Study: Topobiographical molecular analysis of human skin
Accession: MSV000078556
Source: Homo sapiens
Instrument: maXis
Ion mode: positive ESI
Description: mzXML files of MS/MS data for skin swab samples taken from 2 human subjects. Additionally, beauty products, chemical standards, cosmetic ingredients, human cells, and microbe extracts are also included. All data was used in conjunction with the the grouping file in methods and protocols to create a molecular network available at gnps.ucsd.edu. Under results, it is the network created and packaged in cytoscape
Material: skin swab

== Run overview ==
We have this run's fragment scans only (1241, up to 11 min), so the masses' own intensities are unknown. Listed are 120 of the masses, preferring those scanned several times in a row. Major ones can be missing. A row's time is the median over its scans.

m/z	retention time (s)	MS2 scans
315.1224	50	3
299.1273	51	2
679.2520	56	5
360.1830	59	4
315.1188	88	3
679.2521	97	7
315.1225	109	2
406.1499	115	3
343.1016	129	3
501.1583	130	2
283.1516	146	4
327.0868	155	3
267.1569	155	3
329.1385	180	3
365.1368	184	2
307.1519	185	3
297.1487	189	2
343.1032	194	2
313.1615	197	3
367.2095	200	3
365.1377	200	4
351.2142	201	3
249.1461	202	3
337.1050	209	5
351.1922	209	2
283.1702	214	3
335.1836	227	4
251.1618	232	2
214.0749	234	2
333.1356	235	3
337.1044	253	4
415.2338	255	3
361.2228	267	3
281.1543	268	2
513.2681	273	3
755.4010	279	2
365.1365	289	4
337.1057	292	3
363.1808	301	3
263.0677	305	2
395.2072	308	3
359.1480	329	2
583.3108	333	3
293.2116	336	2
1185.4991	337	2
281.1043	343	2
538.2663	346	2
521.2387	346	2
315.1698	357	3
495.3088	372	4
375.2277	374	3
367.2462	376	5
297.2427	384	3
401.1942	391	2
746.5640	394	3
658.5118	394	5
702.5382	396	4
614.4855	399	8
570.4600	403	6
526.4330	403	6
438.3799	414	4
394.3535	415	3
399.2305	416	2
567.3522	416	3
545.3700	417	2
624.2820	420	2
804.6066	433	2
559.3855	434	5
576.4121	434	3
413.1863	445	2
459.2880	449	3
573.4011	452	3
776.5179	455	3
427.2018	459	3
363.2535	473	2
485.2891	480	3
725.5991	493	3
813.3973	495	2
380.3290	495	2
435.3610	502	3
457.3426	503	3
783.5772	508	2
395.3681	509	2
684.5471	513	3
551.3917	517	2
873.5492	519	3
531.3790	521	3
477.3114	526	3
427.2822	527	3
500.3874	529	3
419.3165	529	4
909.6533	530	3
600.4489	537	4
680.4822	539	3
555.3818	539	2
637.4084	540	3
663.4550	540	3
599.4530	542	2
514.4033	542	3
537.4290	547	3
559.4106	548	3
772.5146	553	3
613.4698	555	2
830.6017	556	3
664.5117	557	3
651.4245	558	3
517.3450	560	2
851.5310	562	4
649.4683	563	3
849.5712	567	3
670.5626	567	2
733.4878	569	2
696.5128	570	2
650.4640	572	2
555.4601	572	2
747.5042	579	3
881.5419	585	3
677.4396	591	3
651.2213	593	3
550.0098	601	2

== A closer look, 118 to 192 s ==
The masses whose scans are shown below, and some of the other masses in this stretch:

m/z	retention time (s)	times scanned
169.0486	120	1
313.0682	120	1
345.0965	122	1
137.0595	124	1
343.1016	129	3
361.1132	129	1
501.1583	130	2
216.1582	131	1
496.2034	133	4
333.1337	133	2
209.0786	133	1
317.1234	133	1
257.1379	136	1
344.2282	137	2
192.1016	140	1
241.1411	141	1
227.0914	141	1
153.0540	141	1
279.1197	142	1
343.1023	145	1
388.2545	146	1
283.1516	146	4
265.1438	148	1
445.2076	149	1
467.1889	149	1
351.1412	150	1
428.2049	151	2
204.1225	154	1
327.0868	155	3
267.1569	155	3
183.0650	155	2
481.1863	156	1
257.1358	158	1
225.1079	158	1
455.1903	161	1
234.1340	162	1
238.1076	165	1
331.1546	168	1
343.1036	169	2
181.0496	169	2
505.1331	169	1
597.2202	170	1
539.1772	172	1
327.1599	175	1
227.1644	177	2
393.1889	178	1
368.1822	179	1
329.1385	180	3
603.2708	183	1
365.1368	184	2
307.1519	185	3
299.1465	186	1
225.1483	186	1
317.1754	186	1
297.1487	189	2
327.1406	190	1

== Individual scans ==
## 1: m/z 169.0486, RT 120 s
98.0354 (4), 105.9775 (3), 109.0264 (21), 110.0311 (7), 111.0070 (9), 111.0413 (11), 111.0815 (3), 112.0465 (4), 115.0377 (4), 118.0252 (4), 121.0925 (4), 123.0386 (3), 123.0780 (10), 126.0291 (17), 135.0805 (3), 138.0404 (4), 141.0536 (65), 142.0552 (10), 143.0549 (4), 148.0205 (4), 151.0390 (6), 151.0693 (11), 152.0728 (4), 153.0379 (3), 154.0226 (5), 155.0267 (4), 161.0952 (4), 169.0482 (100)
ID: Tentative composition C8H9O4+. (p = 0.84).
Peak formulas, by exact mass: m/z 109.0264 C6H5O2+ (C2H4O2 lost) | m/z 111.0070 C5H3O3+ (C3H6O lost) | m/z 115.0377 C5H7O3+ (C3H2O lost) | m/z 141.0536 C7H9O3+ (CO lost) | m/z 151.0390 C8H7O3+ (H2O lost) | m/z 169.0482 C8H9O4+ precursor

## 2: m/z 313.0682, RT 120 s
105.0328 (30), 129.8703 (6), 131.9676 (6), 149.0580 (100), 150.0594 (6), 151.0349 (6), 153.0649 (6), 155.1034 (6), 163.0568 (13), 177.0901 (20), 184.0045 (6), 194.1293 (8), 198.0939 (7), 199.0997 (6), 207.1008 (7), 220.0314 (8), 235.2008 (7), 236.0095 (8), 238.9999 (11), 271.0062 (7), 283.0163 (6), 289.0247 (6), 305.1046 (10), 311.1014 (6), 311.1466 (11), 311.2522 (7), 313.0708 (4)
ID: [M+Na]+ of C15H14O6; a weak lead is epicatechin, Oc1cc(O)c2c(c1)OC(c1ccc(O)c(O)c1)C(O)C2 or something close to it. This ion alone may not settle the call. (p = 0.51).
Peak formulas, by exact mass: m/z 105.0328 C7H5O+ | m/z 151.0349 C6H8NaO3+ (C9H6O3 lost) | m/z 177.0901 C11H13O2+ (C4HNaO4 lost)

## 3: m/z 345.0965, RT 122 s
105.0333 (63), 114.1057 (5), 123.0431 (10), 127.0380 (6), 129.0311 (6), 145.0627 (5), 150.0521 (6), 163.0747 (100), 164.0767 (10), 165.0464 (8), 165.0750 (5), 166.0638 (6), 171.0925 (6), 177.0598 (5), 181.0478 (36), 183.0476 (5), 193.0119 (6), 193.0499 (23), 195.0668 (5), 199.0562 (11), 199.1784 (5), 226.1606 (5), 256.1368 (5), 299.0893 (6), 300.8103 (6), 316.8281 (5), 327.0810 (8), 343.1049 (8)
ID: Tentative composition C18H17O7+. (p = 0.60).
Peak formulas, by exact mass: m/z 105.0333 C7H5O+ | m/z 123.0431 C7H7O2+ | m/z 127.0380 C6H7O3+ | m/z 129.0311 C9H5O+ | m/z 145.0627 C10H9O+ | m/z 163.0747 C10H11O2+ (C8H6O5 lost) | m/z 181.0478 C9H9O4+ (C9H8O3 lost) | m/z 193.0119 C9H5O5+ (C9H12O2 lost) | m/z 193.0499 C10H9O4+ (C8H8O3 lost) | m/z 299.0893 C17H15O5+ (CH2O2 lost) | m/z 327.0810 C18H15O6+ (H2O lost)

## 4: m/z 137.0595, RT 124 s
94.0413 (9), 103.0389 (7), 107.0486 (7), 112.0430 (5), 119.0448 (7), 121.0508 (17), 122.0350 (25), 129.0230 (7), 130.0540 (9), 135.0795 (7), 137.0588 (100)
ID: The ion is C8H9O2+.

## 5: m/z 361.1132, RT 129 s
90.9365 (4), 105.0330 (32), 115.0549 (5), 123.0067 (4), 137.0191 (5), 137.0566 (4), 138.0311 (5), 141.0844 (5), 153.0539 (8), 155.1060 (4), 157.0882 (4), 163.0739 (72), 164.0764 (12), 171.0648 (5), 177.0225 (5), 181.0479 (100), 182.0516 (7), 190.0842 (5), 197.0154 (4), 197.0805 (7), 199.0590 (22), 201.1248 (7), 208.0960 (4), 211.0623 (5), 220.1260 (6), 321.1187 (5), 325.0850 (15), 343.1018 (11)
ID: Tentative composition C15H21O10+. (p = 0.58).
Peak formulas, by exact mass: m/z 105.0330 C7H5O+ | m/z 115.0549 C9H7+ | m/z 153.0539 C8H9O3+ | m/z 155.1060 C9H15O2+ | m/z 163.0739 C10H11O2+ (C5H10O8 lost) | m/z 171.0648 C8H11O4+ (C7H10O6 lost) | m/z 181.0479 C9H9O4+ (C6H12O6 lost) | m/z 197.0805 C10H13O4+ (C5H8O6 lost) | m/z 199.0590 C9H11O5+ (C6H10O5 lost) | m/z 343.1018 C15H19O9+ (H2O lost)
Ranked candidates for C15H20O10 [M+H]+: COc1cc(C(=O)OCC2OC(O)C(O)C(O)C2O)cc(OC)c1O (30%) | none of these (70%)

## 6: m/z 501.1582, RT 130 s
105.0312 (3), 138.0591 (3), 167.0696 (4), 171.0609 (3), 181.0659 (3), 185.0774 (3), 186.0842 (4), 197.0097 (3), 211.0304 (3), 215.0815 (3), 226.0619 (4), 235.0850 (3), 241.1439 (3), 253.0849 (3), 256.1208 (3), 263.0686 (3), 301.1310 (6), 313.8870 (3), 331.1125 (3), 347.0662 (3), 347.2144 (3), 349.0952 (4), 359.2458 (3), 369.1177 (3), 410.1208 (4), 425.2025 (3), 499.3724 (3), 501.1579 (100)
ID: Ion C20H30NaO13+, likely [M+Na]+ of C20H30O13; structure open. This ion alone may not settle the call. (p = 0.85).
Peak formulas, by exact mass: m/z 167.0696 C9H11O3+ | m/z 171.0609 C6H12NaO4+ | m/z 185.0774 C7H14NaO4+ | m/z 241.1439 C13H21O4+ | m/z 349.0952 C10H21O13+ (C10H9Na lost) | m/z 501.1579 C20H30NaO13+ precursor

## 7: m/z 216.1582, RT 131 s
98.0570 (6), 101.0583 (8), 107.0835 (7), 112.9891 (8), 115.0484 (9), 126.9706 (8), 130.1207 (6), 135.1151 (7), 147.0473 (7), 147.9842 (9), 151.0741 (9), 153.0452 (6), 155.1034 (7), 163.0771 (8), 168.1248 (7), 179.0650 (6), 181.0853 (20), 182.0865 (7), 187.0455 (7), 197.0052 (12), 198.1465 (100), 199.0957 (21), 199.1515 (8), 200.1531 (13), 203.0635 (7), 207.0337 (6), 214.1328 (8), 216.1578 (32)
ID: Tentative composition C11H22NO3+. (p = 0.52).
Peak formulas, by exact mass: m/z 101.0583 C5H9O2+ (C6H13NO lost) | m/z 107.0835 C8H11+ | m/z 130.1207 C7H16NO+ (C4H6O2 lost) | m/z 135.1151 C10H15+ | m/z 198.1465 C11H20NO2+ (H2O lost) | m/z 216.1578 C11H22NO3+ precursor

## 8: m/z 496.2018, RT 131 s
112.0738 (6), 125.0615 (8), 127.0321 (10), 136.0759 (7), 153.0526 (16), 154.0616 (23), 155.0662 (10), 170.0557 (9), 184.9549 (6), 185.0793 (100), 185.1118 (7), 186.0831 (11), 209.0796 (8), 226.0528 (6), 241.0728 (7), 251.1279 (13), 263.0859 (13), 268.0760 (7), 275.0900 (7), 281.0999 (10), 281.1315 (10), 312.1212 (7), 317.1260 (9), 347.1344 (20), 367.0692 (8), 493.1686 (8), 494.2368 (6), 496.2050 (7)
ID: Appears at about the same time as scan 6, and the two masses fit one molecule, C20H30O13, as [M+Na]+ there and [M+NH4]+ here. The ion is then C20H34NO13+.
Peak formulas, by exact mass: m/z 153.0526 C8H9O3+ | m/z 185.0793 C9H13O4+ | m/z 209.0796 C11H13O4+ | m/z 226.0528 C6H12NO8+ | m/z 251.1279 C14H19O4+ | m/z 268.0760 C19H10NO+ | m/z 496.2050 C20H34NO13+ precursor

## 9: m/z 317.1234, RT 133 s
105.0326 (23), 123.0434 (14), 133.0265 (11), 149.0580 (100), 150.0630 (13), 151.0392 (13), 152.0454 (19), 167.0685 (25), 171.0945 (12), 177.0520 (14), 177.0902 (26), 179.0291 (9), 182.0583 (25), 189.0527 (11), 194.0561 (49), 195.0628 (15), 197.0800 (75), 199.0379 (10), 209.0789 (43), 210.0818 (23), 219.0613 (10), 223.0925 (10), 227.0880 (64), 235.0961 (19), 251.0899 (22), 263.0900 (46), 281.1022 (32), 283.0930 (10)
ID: Ion C14H21O8+, likely [M+H]+ of C14H20O8; structure open. (p = 0.85).
Peak formulas, by exact mass: m/z 105.0326 C7H5O+ | m/z 123.0434 C7H7O2+ (C7H14O6 lost) | m/z 133.0265 C8H5O2+ | m/z 149.0580 C9H9O2+ (C5H12O6 lost) | m/z 151.0392 C8H7O3+ (C6H14O5 lost) | m/z 167.0685 C9H11O3+ (C5H10O5 lost) | m/z 177.0902 C11H13O2+ (C3H8O6 lost) | m/z 189.0527 C11H9O3+ | m/z 195.0628 C10H11O4+ (C4H10O4 lost) | m/z 197.0800 C10H13O4+ (C4H8O4 lost) | m/z 199.0379 C12H7O3+ | m/z 209.0789 C11H13O4+ (C3H8O4 lost) | m/z 227.0880 C11H15O5+ (C3H6O3 lost) | m/z 235.0961 C13H15O4+ | m/z 251.0899 C13H15O5+ | m/z 263.0900 C14H15O5+ (3 H2O lost) | m/z 281.1022 C14H17O6+ (2 H2O lost)

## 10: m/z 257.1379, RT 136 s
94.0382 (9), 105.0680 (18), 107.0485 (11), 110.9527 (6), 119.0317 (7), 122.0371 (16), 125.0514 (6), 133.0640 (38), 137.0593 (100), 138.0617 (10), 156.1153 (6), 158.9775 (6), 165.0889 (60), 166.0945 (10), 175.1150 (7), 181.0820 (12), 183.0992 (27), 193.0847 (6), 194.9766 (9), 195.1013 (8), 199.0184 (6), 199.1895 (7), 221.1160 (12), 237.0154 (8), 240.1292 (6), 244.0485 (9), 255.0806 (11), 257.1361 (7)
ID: Tentative composition C13H21O5+. (p = 0.60).
Peak formulas, by exact mass: m/z 105.0680 C8H9+ (C5H12O5 lost) | m/z 107.0485 C7H7O+ (C6H14O4 lost) | m/z 119.0317 C4H7O4+ (C9H14O lost) | m/z 133.0640 C9H9O+ | m/z 137.0593 C8H9O2+ (C5H12O3 lost) | m/z 165.0889 C10H13O2+ (C3H8O3 lost) | m/z 183.0992 C10H15O3+ (C3H6O2 lost) | m/z 193.0847 C11H13O3+ | m/z 195.1013 C11H15O3+ (C2H6O2 lost) | m/z 221.1160 C13H17O3+ (2 H2O lost) | m/z 257.1361 C13H21O5+ precursor

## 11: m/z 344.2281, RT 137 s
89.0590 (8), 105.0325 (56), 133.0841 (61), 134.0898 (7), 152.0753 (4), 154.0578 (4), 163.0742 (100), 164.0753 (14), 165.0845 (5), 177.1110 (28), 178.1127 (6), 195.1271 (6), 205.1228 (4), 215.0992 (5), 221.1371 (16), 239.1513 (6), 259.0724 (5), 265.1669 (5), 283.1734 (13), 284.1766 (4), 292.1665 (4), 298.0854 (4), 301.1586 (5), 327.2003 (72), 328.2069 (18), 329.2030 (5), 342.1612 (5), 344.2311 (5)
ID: Likely heptaethylene glycol, OCCOCCOCCOCCOCCOCCOCCO (C14H30O8, [M+NH4]+). (p = 0.89).
Peak formulas, by exact mass: m/z 89.0590 C4H9O2+ | m/z 105.0325 C7H5O+ | m/z 133.0841 C6H13O3+ | m/z 163.0742 C10H11O2+ | m/z 177.1110 C8H17O4+ | m/z 283.1734 C12H27O7+ (C2H7NO lost) | m/z 327.2003 C14H31O8+ (NH3 lost)
Ranked candidates for C14H30O8 [M+NH4]+: heptaethylene glycol, OCCOCCOCCOCCOCCOCCOCCO (89%) | none of these (11%)

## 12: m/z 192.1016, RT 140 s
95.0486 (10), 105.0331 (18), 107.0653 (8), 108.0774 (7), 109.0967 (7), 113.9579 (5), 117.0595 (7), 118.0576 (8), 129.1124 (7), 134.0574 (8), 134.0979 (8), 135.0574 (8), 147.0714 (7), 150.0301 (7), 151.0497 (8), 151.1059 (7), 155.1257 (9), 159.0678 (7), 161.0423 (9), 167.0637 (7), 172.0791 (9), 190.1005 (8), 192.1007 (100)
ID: Tentative composition C11H14NO2+.

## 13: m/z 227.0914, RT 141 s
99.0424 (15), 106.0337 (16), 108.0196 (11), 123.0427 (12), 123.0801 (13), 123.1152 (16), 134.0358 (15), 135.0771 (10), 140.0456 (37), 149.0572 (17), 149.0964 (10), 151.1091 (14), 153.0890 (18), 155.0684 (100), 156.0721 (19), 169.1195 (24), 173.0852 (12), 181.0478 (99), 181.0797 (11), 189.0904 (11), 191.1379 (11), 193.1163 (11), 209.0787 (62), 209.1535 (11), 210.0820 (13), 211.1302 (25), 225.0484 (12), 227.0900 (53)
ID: Tentative composition C11H15O5+. (p = 0.84).
Peak formulas, by exact mass: m/z 99.0424 C5H7O2+ (C6H8O3 lost) | m/z 123.0427 C7H7O2+ (C4H8O3 lost) | m/z 123.0801 C8H11O+ (C3H4O4 lost) | m/z 149.0572 C9H9O2+ (C2H6O3 lost) | m/z 149.0964 C10H13O+ (CH2O4 lost) | m/z 153.0890 C9H13O2+ (C2H2O3 lost) | m/z 155.0684 C8H11O3+ (C3H4O2 lost) | m/z 181.0478 C9H9O4+ (C2H6O lost) | m/z 209.0787 C11H13O4+ (H2O lost) | m/z 227.0900 C11H15O5+ precursor
Ranked candidates for C11H14O5 [M+H]+: COc1cc(C(=O)CCO)cc(OC)c1O (38%) | none of these (62%)

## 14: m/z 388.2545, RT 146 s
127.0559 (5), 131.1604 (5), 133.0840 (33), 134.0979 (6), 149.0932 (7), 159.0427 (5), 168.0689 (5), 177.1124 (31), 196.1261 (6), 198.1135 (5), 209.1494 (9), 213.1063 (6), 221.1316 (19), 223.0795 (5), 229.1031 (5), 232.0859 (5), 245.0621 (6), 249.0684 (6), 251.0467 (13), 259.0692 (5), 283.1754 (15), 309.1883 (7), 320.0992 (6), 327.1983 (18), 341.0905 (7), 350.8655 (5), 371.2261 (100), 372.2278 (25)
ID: Likely Octaethylene glycol, OCCOCCOCCOCCOCCOCCOCCOCCO (C16H34O9, [M+NH4]+). This scan alone may not settle the call. (p = 0.80).
Peak formulas, by exact mass: m/z 133.0840 C6H13O3+ | m/z 159.0427 C10H7O2+ | m/z 177.1124 C8H17O4+ | m/z 198.1135 C10H16NO3+ | m/z 283.1754 C12H27O7+ (C4H11NO2 lost) | m/z 309.1883 C14H29O7+ | m/z 327.1983 C14H31O8+ (C2H7NO lost) | m/z 371.2261 C16H35O9+ (NH3 lost)
Ranked candidates for C16H34O9 [M+NH4]+: Octaethylene glycol, OCCOCCOCCOCCOCCOCCOCCOCCO (80%) | none of these (20%)

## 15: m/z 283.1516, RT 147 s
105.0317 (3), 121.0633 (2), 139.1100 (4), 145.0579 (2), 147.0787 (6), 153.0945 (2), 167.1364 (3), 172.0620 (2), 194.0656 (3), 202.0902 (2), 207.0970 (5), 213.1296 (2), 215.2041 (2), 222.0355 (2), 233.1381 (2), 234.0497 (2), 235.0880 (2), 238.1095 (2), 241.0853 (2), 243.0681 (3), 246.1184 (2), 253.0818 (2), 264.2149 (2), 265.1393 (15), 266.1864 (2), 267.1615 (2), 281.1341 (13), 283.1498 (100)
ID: Tentative composition C15H23O5+. This scan alone may not settle the call.

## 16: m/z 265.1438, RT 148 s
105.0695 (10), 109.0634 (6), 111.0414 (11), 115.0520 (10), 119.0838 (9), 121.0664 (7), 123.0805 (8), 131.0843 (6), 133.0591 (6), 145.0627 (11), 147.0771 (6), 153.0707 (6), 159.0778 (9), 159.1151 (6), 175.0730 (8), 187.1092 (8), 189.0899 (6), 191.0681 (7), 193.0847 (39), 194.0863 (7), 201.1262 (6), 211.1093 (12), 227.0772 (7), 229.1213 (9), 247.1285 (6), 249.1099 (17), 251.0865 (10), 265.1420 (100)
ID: Tentative composition C15H21O4+. (p = 0.84).
Peak formulas, by exact mass: m/z 105.0695 C8H9+ (C7H12O4 lost) | m/z 109.0634 C7H9O+ (C8H12O3 lost) | m/z 115.0520 C9H7+ (C6H14O4 lost) | m/z 119.0838 C9H11+ (C6H10O4 lost) | m/z 123.0805 C8H11O+ (C7H10O3 lost) | m/z 131.0843 C10H11+ (C5H10O4 lost) | m/z 145.0627 C10H9O+ (C5H12O3 lost) | m/z 153.0707 C12H9+ | m/z 159.0778 C11H11O+ (C4H10O3 lost) | m/z 159.1151 C12H15+ (C3H6O4 lost) | m/z 175.0730 C11H11O2+ (C4H10O2 lost) | m/z 187.1092 C13H15O+ (C2H6O3 lost) | m/z 189.0899 C12H13O2+ (C3H8O2 lost) | m/z 191.0681 C11H11O3+ (C4H10O lost) | m/z 193.0847 C11H13O3+ (C4H8O lost) | m/z 201.1262 C14H17O+ (CH2O2 + H2O lost) | m/z 211.1093 C15H15O+ (3 H2O lost) | m/z 229.1213 C15H17O2+ (2 H2O lost) | m/z 247.1285 C15H19O3+ (H2O lost) | m/z 249.1099 C14H17O4+ (CH4 lost) | m/z 265.1420 C15H21O4+ precursor

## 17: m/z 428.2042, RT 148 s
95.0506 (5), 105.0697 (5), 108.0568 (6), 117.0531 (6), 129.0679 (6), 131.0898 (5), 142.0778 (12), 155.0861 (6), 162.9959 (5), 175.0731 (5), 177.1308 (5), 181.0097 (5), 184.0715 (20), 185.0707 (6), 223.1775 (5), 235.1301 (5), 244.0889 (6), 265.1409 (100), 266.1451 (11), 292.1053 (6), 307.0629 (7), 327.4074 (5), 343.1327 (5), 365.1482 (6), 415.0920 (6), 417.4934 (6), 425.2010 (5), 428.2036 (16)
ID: Tentatively the lipid LPC 9:1;O2 (C17H34NO9P, [M+H]+). This scan alone may not settle the call. (p = 0.67).
Peak formulas, by exact mass: m/z 105.0697 C8H9+ | m/z 117.0531 C5H9O3+ | m/z 129.0679 C10H9+ | m/z 155.0861 C12H11+ | m/z 175.0731 C11H11O2+ | m/z 184.0715 C5H15NO4P+ | m/z 235.1301 C14H19O3+ | m/z 265.1409 C15H21O4+

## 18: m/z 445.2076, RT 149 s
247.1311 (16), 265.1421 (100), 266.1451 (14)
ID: [M+H]+ of C21H32O10; probably dihydrophaseic acid 4-O-glucoside, CC(C=CC1(O)C2(C)COC1(C)CC(OC1OC(CO)C(O)C(O)C1O)C2)=CC(=O)O or a near isomer. (p = 0.71). Class: Prenol lipids.
Peak formulas, by exact mass: m/z 247.1311 C15H19O3+ (C6H14O7 lost) | m/z 265.1421 C15H21O4+ (C6H12O6 lost)

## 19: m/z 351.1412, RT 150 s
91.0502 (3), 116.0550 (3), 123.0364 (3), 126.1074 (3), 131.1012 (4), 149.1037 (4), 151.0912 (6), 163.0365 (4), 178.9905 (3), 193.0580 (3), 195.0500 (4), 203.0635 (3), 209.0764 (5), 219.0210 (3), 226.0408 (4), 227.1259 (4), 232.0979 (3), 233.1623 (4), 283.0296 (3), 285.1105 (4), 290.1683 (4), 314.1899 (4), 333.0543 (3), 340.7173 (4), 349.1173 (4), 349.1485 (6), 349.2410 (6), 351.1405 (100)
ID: Tentative composition C16H24NaO7+. This ion alone may not settle the call.

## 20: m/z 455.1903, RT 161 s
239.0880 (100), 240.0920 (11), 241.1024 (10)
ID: Reads as metal adduct ion. (p = 0.53)

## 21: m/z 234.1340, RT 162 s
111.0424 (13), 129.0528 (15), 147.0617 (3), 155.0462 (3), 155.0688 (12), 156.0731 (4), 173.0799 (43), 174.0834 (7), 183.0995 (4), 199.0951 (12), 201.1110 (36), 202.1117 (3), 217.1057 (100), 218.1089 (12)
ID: Likely Lactone G (AA-DEG), O=C1CCCCC(=O)OCCOCCO1 (C10H16O5, [M+NH4]+). (p = 0.80).
Peak formulas, by exact mass: m/z 111.0424 C6H7O2+ | m/z 129.0528 C6H9O3+ (C4H11NO2 lost) | m/z 155.0688 C8H11O3+ | m/z 173.0799 C8H13O4+ (C2H7NO lost) | m/z 199.0951 C10H15O4+ (H2O + NH3 lost) | m/z 217.1057 C10H17O5+ (NH3 lost)
Ranked candidates for C10H16O5 [M+NH4]+: Lactone G (AA-DEG), O=C1CCCCC(=O)OCCOCCO1 (80%) | none of these (20%)

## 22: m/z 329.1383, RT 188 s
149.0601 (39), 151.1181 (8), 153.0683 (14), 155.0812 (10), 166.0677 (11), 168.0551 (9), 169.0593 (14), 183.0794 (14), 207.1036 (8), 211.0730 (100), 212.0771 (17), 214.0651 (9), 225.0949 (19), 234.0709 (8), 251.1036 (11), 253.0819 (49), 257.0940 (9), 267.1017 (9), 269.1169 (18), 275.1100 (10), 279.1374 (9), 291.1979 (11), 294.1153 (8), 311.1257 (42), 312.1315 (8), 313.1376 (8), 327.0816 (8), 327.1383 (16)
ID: Ion C19H21O5+, likely [M+H]+ of C19H20O5; structure open. (p = 0.88).
Peak formulas, by exact mass: m/z 149.0601 C9H9O2+ (C10H12O3 lost) | m/z 153.0683 C12H9+ (C7H12O5 lost) | m/z 183.0794 C13H11O+ (C6H10O4 lost) | m/z 211.0730 C14H11O2+ (C5H10O3 lost) | m/z 251.1036 C17H15O2+ (C2H6O3 lost) | m/z 253.0819 C16H13O3+ (C3H8O2 lost) | m/z 257.0940 C19H13O+ | m/z 267.1017 C17H15O3+ (C2H6O2 lost) | m/z 269.1169 C17H17O3+ (C2H4O2 lost) | m/z 311.1257 C19H19O4+ (H2O lost)
Ranked candidates for C19H20O5 [M+H]+: O=C1CCc2ccc(O)c(c2)-c2cc(ccc2O)CC(O)C(O)C1 (34%) | Casuarinondiol, O=C1CCC(O)Cc2ccc(O)c(c2)-c2cc(ccc2O)CC1O (5%) | none of these (61%)

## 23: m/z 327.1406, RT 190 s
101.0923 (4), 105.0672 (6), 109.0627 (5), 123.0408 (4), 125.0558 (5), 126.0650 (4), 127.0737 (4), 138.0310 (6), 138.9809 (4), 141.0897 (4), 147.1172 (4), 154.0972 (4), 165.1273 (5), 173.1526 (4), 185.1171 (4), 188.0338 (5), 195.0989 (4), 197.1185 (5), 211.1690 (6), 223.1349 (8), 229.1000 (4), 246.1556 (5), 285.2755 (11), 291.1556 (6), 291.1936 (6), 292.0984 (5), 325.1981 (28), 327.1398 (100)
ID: Tentative composition C14H24NaO7+. The call may need more than this one scan.

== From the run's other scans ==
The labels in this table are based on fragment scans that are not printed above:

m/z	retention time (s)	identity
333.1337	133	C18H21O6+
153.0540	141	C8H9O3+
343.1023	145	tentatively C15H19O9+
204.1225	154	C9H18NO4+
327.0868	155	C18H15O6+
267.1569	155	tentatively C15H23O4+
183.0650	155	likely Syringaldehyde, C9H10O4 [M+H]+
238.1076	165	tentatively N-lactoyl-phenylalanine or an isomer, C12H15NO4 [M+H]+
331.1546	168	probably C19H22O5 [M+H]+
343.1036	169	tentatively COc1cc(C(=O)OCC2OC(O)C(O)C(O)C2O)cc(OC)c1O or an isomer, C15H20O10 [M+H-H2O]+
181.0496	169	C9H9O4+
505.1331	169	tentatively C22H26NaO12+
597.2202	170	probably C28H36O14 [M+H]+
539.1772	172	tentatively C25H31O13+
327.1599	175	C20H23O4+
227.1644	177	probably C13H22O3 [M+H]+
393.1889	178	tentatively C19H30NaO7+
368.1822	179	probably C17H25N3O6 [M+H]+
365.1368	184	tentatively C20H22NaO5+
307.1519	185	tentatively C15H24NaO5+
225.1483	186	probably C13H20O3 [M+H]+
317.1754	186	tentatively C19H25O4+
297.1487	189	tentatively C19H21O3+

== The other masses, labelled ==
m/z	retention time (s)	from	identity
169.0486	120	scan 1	tentatively C8H9O4+
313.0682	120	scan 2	tentatively epicatechin or an isomer, C15H14O6 [M+Na]+
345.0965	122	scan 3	tentatively C18H17O7+
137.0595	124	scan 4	probably C8H9O2+
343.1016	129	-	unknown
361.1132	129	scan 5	tentatively C15H21O10+
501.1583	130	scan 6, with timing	probably [M+Na]+ of the molecule that gives 496.2034 (C20H30O13)
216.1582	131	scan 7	tentatively C11H22NO3+
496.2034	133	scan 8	probably C20H30O13 [M+NH4]+
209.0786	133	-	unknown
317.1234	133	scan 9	probably C14H20O8 [M+H]+
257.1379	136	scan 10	tentatively C13H21O5+
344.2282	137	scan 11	likely heptaethylene glycol, C14H30O8 [M+NH4]+, usually a lab contaminant
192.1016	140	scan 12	tentatively C11H14NO2+
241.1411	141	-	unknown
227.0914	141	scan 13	tentatively C11H15O5+
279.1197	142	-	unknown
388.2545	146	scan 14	likely Octaethylene glycol, C16H34O9 [M+NH4]+, usually a lab contaminant
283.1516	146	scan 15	tentatively C15H23O5+
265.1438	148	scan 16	tentatively C15H21O4+
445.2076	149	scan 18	likely dihydrophaseic acid 4-O-glucoside or an isomer, C21H32O10 [M+H]+
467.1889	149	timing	probably [M+Na]+ of the molecule that gives 445.2076 (likely dihydrophaseic acid 4-O-glucoside or an isomer)
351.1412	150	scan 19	tentatively C16H24NaO7+
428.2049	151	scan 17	tentatively LPC 9:1;O2, C17H34NO9P [M+H]+
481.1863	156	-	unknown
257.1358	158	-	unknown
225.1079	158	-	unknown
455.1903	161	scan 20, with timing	probably [2M+Na]+ of the molecule that gives 234.1340 (likely Lactone G (AA-DEG)), usually a lab contaminant
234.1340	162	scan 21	likely Lactone G (AA-DEG), C10H16O5 [M+NH4]+, usually a lab contaminant
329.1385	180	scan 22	probably C19H20O5 [M+H]+
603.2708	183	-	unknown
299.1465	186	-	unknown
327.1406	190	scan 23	tentatively C14H24NaO7+

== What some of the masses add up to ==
- At 133 s, 2 masses probably come from one molecule, C20H30O13: 496.2034 [M+NH4]+ and 501.1583 [M+Na]+.
- At 149 s, 2 masses probably come from one molecule, likely dihydrophaseic acid 4-O-glucoside or an isomer (C21H32O10): 445.2076 [M+H]+ and 467.1889 [M+Na]+.
- At 162 s, 2 masses probably come from one molecule, likely Lactone G (AA-DEG) (C10H16O5), usually a lab contaminant: 234.1340 [M+NH4]+ and 455.1903 [2M+Na]+.